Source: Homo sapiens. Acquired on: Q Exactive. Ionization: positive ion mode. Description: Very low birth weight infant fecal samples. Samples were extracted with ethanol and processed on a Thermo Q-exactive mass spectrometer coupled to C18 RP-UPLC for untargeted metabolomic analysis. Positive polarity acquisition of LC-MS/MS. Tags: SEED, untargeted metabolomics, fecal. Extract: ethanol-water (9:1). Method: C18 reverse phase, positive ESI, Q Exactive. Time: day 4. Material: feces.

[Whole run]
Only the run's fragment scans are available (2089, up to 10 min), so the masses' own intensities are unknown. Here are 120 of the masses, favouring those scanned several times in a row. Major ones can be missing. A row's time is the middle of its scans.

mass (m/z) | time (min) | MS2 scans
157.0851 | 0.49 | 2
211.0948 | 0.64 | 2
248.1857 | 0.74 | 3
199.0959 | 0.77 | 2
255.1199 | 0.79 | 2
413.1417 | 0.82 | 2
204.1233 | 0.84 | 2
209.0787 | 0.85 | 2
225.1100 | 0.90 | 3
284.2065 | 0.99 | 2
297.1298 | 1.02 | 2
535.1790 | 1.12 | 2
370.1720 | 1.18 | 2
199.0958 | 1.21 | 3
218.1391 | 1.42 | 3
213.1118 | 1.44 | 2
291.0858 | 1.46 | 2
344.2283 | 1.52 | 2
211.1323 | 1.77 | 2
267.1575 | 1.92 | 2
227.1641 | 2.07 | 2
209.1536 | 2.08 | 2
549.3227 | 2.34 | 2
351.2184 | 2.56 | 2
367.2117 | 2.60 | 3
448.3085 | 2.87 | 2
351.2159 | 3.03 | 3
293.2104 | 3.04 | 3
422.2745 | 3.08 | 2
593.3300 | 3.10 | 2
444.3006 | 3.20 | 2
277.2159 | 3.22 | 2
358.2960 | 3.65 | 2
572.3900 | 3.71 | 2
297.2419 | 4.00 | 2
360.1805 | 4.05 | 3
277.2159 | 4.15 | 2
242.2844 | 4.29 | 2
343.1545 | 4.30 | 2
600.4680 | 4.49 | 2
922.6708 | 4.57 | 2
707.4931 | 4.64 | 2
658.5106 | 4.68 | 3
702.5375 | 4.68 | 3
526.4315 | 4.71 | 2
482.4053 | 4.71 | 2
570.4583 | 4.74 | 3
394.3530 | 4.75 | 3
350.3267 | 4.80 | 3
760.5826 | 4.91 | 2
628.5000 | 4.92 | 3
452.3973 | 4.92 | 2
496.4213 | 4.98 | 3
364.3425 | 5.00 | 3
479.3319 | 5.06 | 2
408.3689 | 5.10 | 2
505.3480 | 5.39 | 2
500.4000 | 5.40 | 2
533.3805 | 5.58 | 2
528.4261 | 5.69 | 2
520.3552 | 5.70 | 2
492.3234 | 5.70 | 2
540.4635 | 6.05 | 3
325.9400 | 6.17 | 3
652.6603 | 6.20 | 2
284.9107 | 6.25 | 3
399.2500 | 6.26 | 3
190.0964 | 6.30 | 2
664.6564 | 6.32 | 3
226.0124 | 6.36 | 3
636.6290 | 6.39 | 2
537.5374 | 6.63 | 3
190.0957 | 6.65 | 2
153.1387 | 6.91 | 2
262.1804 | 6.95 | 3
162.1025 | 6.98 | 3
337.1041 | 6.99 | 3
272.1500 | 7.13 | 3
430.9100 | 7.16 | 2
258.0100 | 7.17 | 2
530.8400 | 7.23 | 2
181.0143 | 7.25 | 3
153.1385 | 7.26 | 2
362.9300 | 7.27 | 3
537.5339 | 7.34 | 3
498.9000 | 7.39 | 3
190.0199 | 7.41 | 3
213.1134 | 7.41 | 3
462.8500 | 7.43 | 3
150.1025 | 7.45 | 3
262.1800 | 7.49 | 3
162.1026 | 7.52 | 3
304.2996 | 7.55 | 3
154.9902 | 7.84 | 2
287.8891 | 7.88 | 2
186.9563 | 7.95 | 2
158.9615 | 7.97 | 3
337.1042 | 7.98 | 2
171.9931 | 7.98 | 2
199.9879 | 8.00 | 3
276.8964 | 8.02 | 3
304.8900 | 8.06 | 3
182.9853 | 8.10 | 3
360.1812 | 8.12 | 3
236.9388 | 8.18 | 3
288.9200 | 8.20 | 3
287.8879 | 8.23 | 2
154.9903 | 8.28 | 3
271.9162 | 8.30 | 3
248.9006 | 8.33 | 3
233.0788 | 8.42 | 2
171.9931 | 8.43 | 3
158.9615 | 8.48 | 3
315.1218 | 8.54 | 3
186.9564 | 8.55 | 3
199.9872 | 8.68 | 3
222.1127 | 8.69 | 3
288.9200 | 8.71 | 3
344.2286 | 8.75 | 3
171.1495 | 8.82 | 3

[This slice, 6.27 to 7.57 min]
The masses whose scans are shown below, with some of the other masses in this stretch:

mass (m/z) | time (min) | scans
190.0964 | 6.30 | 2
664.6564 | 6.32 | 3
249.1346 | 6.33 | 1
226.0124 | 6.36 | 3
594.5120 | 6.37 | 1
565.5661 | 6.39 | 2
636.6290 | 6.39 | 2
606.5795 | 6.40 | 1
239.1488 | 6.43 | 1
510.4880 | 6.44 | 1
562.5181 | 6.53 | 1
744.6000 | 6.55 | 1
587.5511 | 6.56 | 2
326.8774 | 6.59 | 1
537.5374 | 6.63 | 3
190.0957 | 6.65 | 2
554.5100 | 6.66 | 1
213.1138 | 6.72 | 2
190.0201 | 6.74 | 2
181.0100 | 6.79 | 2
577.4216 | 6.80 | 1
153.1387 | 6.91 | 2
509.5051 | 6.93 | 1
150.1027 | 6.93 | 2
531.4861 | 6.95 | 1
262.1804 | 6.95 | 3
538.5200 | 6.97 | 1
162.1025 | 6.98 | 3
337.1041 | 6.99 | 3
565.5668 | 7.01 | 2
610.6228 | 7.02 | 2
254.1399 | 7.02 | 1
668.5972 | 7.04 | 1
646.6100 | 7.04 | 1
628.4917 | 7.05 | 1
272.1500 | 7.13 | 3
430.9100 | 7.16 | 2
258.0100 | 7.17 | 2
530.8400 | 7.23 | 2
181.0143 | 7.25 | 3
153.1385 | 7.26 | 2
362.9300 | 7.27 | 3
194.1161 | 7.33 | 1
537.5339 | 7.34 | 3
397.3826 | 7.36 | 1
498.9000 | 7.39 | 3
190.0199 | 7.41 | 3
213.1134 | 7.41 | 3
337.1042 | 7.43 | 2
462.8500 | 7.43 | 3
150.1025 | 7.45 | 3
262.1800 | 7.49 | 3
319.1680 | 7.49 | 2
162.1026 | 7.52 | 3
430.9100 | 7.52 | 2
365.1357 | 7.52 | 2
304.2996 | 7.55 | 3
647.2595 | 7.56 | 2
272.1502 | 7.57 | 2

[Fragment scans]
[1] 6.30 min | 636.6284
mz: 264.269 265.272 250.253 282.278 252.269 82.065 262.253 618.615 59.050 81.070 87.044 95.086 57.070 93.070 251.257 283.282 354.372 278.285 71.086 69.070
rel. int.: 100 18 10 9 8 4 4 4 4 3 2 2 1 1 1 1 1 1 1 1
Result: Lipid: Cer 18:1;O2/23:0 (C41H81NO3, [M+H]+).
Fragment ions:
  82.065 = C5H8N+
  250.253 = C17H32N+
  252.269 = C17H34N+
  264.269 = C18H34N+
  282.278 = C18H36NO+

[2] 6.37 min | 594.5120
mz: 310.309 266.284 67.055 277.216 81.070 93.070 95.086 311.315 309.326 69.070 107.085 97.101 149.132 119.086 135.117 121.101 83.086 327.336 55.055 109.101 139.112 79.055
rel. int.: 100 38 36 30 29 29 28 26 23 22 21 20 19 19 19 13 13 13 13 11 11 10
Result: Tentative composition C36H68NO5+.
Fragment ions:
  55.055 = C4H7+
  67.055 = C5H7+
  69.070 = C5H9+
  79.055 = C6H7+
  81.070 = C6H9+
  83.086 = C6H11+
  93.070 = C7H9+
  95.086 = C7H11+
  97.101 = C7H13+
  107.085 = C8H11+
  109.101 = C8H13+
  119.086 = C9H11+
  135.117 = C10H15+
  139.112 = C9H15O+
  149.132 = C11H17+
  266.284 = C18H36N+
  277.216 = C18H29O2+
  310.309 = C20H40NO+

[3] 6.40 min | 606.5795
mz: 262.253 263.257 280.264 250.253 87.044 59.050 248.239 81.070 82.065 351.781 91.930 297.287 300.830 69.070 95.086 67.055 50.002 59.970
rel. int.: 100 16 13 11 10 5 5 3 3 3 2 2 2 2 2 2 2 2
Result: A weak lead: Cer 39:2;O2, C39H75NO3, [M+H]+.
Fragment ions:
  59.050 = C3H7O+
  87.044 = C4H7O2+
  248.239 = C17H30N+
  250.253 = C17H32N+
  262.253 = C18H32N+
  280.264 = C18H34NO+

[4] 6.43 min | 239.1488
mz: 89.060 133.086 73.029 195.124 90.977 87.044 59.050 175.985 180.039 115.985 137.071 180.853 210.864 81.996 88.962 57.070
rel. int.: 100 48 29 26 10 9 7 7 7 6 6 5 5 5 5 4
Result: [M+H]+ of C10H22O6, probably pentaethylene glycol, OCCOCCOCCOCCOCCO. Likely class: Organooxygen compounds.
Ranked candidates for C10H22O6 [M+H]+:
  85% pentaethylene glycol, OCCOCCOCCOCCOCCO
  15% none of these
Fragment ions:
  57.070 = C4H9+
  59.050 = C3H7O+
  73.029 = C3H5O2+
  87.044 = C4H7O2+
  89.060 = C4H9O2+
  133.086 = C6H13O3+
  195.124 = C8H19O5+

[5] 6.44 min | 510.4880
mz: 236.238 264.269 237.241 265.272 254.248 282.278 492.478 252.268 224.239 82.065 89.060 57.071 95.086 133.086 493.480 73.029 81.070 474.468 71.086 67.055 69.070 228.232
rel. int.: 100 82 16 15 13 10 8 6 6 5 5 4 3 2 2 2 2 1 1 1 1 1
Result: Cer 32:1;O2, C32H63NO3, [M+H]+; ceramide by its class-specific fragments.
Fragment ions:
  82.065 = C5H8N+
  224.239 = C15H30N+
  236.238 = C16H30N+
  252.268 = C17H34N+
  254.248 = C16H32NO+
  264.269 = C18H34N+
  282.278 = C18H36NO+
  492.478 = C32H62NO2+

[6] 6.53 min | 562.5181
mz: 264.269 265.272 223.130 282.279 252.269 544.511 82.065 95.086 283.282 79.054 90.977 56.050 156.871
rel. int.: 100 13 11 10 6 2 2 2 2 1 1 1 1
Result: The fragments point to ceramide: Cer 18:1;O2/18:2, C36H67NO3, [M+H]+.
Fragment ions:
  252.269 = C17H34N+
  264.269 = C18H34N+
  282.279 = C18H36NO+

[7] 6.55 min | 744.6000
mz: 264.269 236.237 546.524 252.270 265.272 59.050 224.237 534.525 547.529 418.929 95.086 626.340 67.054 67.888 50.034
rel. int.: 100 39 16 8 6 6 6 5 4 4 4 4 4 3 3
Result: Ion C42H82NO9+, likely [M+H]+ of C42H81NO9; structure open. Likely class: Sphingolipids.
Fragment ions:
  59.050 = C3H7O+
  224.237 = C15H30N+
  236.237 = C16H30N+
  252.270 = C17H34N+
  264.269 = C18H34N+
  534.525 = C35H68NO2+
  546.524 = C36H68NO2+

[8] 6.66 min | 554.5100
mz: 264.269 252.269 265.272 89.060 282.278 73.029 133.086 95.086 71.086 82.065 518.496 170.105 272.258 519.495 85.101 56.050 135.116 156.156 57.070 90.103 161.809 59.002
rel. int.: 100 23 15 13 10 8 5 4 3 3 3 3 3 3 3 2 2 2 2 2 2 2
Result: Likely the lipid Cer 34:1;O3 (C34H67NO4, [M+H]+).
Fragment ions:
  73.029 = C3H5O2+
  252.269 = C17H34N+
  264.269 = C18H34N+
  282.278 = C18H36NO+

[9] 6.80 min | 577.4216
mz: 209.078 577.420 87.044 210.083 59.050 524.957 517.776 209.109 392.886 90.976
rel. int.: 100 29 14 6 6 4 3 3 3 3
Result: Tentative composition C36H58NaO4+.
Ranked candidates for C36H58O4 [M+Na]+:
  13% C=CC(=O)OCCCCCC(=O)OC1CCC2(C)C(=CCC3C2CCC2(C)C(C(C)CCCC(C)C)CCC32)C1
  4% CC(C)CCCC(C)C1CCC2C3CC=C4CC(OCCCC(=O)C5(C(=O)O)CCC5)CCC4(C)C3CCC12C
  3% CC(C)CCCC(C)C1CCC2C3CC=C4CC(OC(=O)CC5(CC(=O)O)CCCC5)CCC4(C)C3CCC12C
  80% none of these
Fragment ions:
  59.050 = C3H7O+
  87.044 = C4H7O2+
  209.078 = C9H14NaO4+
  577.420 = C36H58NaO4+ precursor

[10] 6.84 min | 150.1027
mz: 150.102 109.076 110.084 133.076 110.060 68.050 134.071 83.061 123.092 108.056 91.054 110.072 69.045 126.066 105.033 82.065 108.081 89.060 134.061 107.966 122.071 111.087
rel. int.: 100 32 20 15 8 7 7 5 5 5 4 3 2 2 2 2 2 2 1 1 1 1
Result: The ion is C8H12N3+.
Fragment ions:
  68.050 = C4H6N+
  69.045 = C3H5N2+
  82.065 = C5H8N+
  83.061 = C4H7N2+
  91.054 = C7H7+
  108.056 = C5H6N3+
  108.081 = C7H10N+
  109.076 = C6H9N2+
  110.072 = C5H8N3+
  123.092 = C7H11N2+
  133.076 = C8H9N2+
  134.071 = C7H8N3+
  150.102 = C8H12N3+ precursor

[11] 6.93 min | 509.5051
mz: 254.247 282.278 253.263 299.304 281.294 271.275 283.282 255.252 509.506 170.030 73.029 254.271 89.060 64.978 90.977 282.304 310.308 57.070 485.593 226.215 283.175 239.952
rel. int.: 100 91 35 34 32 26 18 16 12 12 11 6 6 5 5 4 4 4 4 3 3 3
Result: Ion C32H65N2O2+, likely [M+H]+ of C32H64N2O2; structure open. Likely class: Fatty Acyls.
Ranked candidates for C32H64N2O2 [M+H]+:
  50% N-[2-(tetradecanoylamino)ethyl]hexadecanamide, CCCCCCCCCCCCCCCC(=O)NCCNC(=O)CCCCCCCCCCCCC
  50% none of these
Fragment ions:
  73.029 = C3H5O2+
  253.263 = C16H33N2+
  254.247 = C16H32NO+
  271.275 = C16H35N2O+
  281.294 = C18H37N2+
  282.278 = C18H36NO+
  299.304 = C18H39N2O+
  509.506 = C32H65N2O2+ precursor

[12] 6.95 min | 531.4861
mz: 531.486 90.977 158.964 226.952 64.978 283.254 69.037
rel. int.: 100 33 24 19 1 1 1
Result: Comes out with scan 11, and together they fit one molecule, C32H64N2O2, as [M+H]+ there and [M+Na]+ here. That would make the ion C32H64N2NaO2+.

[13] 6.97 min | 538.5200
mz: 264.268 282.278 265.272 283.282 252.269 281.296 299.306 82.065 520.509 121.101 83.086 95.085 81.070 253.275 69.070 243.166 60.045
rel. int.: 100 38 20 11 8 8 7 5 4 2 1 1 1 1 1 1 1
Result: [M+H]+ of Cer 18:1;O2/16:0, C34H67NO3 (rule-based lipid annotation).
Fragment ions:
  82.065 = C5H8N+
  252.269 = C17H34N+
  264.268 = C18H34N+
  282.278 = C18H36NO+

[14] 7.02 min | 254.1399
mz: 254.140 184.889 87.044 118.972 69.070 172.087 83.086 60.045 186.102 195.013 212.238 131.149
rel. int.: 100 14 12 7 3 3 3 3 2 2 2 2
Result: Small ions: 87.044 C4H7O2+, 83.086 C6H11+, 69.070 C5H9+, 60.045 C2H6NO+.

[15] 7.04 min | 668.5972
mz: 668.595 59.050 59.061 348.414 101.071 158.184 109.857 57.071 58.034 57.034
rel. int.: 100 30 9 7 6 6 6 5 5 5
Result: [M+Na]+ of Cer 42:3;O2, C42H79NO3. This ion alone may not settle the call.
Fragment ions:
  57.034 = C3H5O+
  57.071 = C4H9+
  59.050 = C3H7O+
  668.595 = C42H79NNaO3+ precursor

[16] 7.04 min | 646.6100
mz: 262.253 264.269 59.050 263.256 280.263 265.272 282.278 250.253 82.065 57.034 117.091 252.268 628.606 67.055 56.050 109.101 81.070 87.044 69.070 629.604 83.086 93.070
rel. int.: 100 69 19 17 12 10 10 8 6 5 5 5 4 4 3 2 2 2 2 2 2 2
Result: Level 3: Cer 42:3;O2 | C42H79NO3 | [M+H]+. Sum composition; the individual chains are not resolved.
Fragment ions:
  57.034 = C3H5O+
  59.050 = C3H7O+
  82.065 = C5H8N+
  117.091 = C6H13O2+
  250.253 = C17H32N+
  252.268 = C17H34N+
  262.253 = C18H32N+
  264.269 = C18H34N+
  280.263 = C18H34NO+
  282.278 = C18H36NO+

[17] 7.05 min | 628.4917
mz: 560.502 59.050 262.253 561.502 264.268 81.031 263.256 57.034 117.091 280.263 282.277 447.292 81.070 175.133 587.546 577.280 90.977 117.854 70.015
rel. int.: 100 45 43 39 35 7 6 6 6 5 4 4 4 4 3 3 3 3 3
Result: Small ions: 59.050 C3H7O+, 57.034 C3H5O+.

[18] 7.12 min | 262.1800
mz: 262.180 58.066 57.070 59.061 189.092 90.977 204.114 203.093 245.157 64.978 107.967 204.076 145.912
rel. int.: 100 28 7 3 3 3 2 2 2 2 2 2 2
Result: The ion is C16H24NO2+.
Fragment ions:
  57.070 = C4H9+
  58.066 = C3H8N+
  189.092 = C12H13O2+
  262.180 = C16H24NO2+ precursor

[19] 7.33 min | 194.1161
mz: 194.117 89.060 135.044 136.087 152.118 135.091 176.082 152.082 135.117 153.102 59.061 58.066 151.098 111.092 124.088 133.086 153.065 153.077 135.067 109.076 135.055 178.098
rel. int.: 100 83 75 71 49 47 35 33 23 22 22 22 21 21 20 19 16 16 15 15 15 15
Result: Tentative composition C11H16NO2+. A better scan would help confirm this.

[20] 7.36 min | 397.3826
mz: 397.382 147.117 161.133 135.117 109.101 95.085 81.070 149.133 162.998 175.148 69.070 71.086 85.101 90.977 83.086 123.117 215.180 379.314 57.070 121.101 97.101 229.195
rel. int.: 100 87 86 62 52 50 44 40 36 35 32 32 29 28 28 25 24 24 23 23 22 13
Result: The ion is C29H49+. Likely class: Steroids and steroid derivatives.
Ranked candidates for C29H52O2 [M+H-2H2O]+:
  6% CCC(CCC(C)C1CCC2C3CCC4CC(O)CCC4(C)C3CC(O)C12C)C(C)C
  5% Stigmastane-3,6-diol, CCC(CCC(C)C1CCC2C3CC(O)C4CC(O)CCC4(C)C3CCC12C)C(C)C
  89% none of these
Fragment ions:
  57.070 = C4H9+
  69.070 = C5H9+
  71.086 = C5H11+
  81.070 = C6H9+
  83.086 = C6H11+
  85.101 = C6H13+
  95.085 = C7H11+
  97.101 = C7H13+
  109.101 = C8H13+
  123.117 = C9H15+
  135.117 = C10H15+
  147.117 = C11H15+
  149.133 = C11H17+
  161.133 = C12H17+
  175.148 = C13H19+
  215.180 = C16H23+
  229.195 = C17H25+
  397.382 = C29H49+ precursor

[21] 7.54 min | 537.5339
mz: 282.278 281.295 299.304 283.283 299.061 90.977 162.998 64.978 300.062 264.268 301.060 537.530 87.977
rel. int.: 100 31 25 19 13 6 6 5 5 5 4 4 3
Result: [M+H]+ of C34H68N2O2; probably N-[2-(hexadecanoylamino)ethyl]hexadecanamide, CCCCCCCCCCCCCCCC(=O)NCCNC(=O)CCCCCCCCCCCCCCC or a near isomer. Likely class: Fatty Acyls.
Fragment ions:
  264.268 = C18H34N+
  281.295 = C18H37N2+
  282.278 = C18H36NO+
  299.304 = C18H39N2O+
  537.530 = C34H69N2O2+ precursor

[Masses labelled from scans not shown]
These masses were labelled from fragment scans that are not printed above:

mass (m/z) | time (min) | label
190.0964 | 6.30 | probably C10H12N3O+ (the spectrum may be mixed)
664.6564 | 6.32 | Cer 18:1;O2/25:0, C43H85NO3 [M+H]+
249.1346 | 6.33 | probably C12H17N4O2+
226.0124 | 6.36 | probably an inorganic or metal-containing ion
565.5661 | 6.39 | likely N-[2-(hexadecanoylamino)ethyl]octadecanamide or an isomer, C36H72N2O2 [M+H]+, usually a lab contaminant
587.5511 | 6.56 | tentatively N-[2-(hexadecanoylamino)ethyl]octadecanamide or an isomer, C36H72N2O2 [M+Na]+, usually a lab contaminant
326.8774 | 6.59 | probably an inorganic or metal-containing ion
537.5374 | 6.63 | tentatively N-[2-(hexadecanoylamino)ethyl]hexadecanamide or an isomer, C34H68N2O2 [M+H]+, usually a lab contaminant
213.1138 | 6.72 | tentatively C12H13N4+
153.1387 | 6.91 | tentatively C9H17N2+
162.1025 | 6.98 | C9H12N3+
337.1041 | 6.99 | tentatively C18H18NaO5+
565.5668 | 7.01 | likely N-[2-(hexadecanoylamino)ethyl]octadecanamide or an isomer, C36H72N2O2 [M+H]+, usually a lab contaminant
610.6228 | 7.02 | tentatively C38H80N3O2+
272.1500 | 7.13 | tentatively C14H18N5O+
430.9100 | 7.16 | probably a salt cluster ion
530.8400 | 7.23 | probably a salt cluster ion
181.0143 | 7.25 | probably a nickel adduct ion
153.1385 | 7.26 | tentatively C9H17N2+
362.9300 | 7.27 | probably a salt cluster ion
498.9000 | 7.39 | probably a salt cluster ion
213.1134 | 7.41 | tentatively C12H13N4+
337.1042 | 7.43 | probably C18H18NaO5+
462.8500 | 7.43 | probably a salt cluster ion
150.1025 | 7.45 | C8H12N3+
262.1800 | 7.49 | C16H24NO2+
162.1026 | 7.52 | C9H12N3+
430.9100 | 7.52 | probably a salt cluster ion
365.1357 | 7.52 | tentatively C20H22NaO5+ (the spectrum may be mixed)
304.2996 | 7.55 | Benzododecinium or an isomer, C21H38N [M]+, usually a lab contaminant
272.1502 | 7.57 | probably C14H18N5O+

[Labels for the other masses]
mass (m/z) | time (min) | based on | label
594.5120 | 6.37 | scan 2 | tentatively C36H68NO5+
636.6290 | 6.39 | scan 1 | Cer 18:1;O2/23:0, C41H81NO3 [M+H]+
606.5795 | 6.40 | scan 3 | tentatively Cer 39:2;O2, C39H75NO3 [M+H]+
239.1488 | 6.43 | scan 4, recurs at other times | likely pentaethylene glycol, C10H22O6 [M+H]+, usually a lab contaminant (perhaps background, or a peak's tail)
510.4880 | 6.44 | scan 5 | Cer 32:1;O2, C32H63NO3 [M+H]+
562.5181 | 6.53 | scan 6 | Cer 18:1;O2/18:2, C36H67NO3 [M+H]+
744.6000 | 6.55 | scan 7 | probably C42H81NO9 [M+H]+
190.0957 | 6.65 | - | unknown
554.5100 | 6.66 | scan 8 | likely Cer 34:1;O3, C34H67NO4 [M+H]+
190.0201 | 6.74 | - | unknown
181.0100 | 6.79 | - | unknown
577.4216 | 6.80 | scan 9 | tentatively C36H58NaO4+
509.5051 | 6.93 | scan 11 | probably C32H64N2O2 [M+H]+
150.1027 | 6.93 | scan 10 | C8H12N3+
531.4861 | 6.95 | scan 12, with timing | probably [M+Na]+ of the molecule that gives 509.5051 (C32H64N2O2)
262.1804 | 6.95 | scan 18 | C16H24NO2+
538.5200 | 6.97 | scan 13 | Cer 18:1;O2/16:0, C34H67NO3 [M+H]+
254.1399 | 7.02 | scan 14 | unknown
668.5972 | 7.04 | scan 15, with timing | probably [M+Na]+ of the molecule that gives 646.6100 (Cer 42:3;O2)
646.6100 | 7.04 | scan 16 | Cer 42:3;O2, C42H79NO3 [M+H]+
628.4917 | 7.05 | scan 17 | unknown
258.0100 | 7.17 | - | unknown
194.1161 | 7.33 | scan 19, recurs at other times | tentatively C11H16NO2+ (perhaps background, or a peak's tail)
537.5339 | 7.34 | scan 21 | likely N-[2-(hexadecanoylamino)ethyl]hexadecanamide or an isomer, C34H68N2O2 [M+H]+, usually a lab contaminant
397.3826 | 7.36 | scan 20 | C29H49+
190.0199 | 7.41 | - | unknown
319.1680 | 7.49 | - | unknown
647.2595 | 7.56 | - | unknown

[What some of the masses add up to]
- At 6.93 min, 2 masses probably come from one molecule, C32H64N2O2: 509.5051 [M+H]+ and 531.4861 [M+Na]+.
- At 7.04 min, 2 masses probably come from one molecule, Cer 42:3;O2 (C42H79NO3): 646.6100 [M+H]+ and 668.5972 [M+Na]+.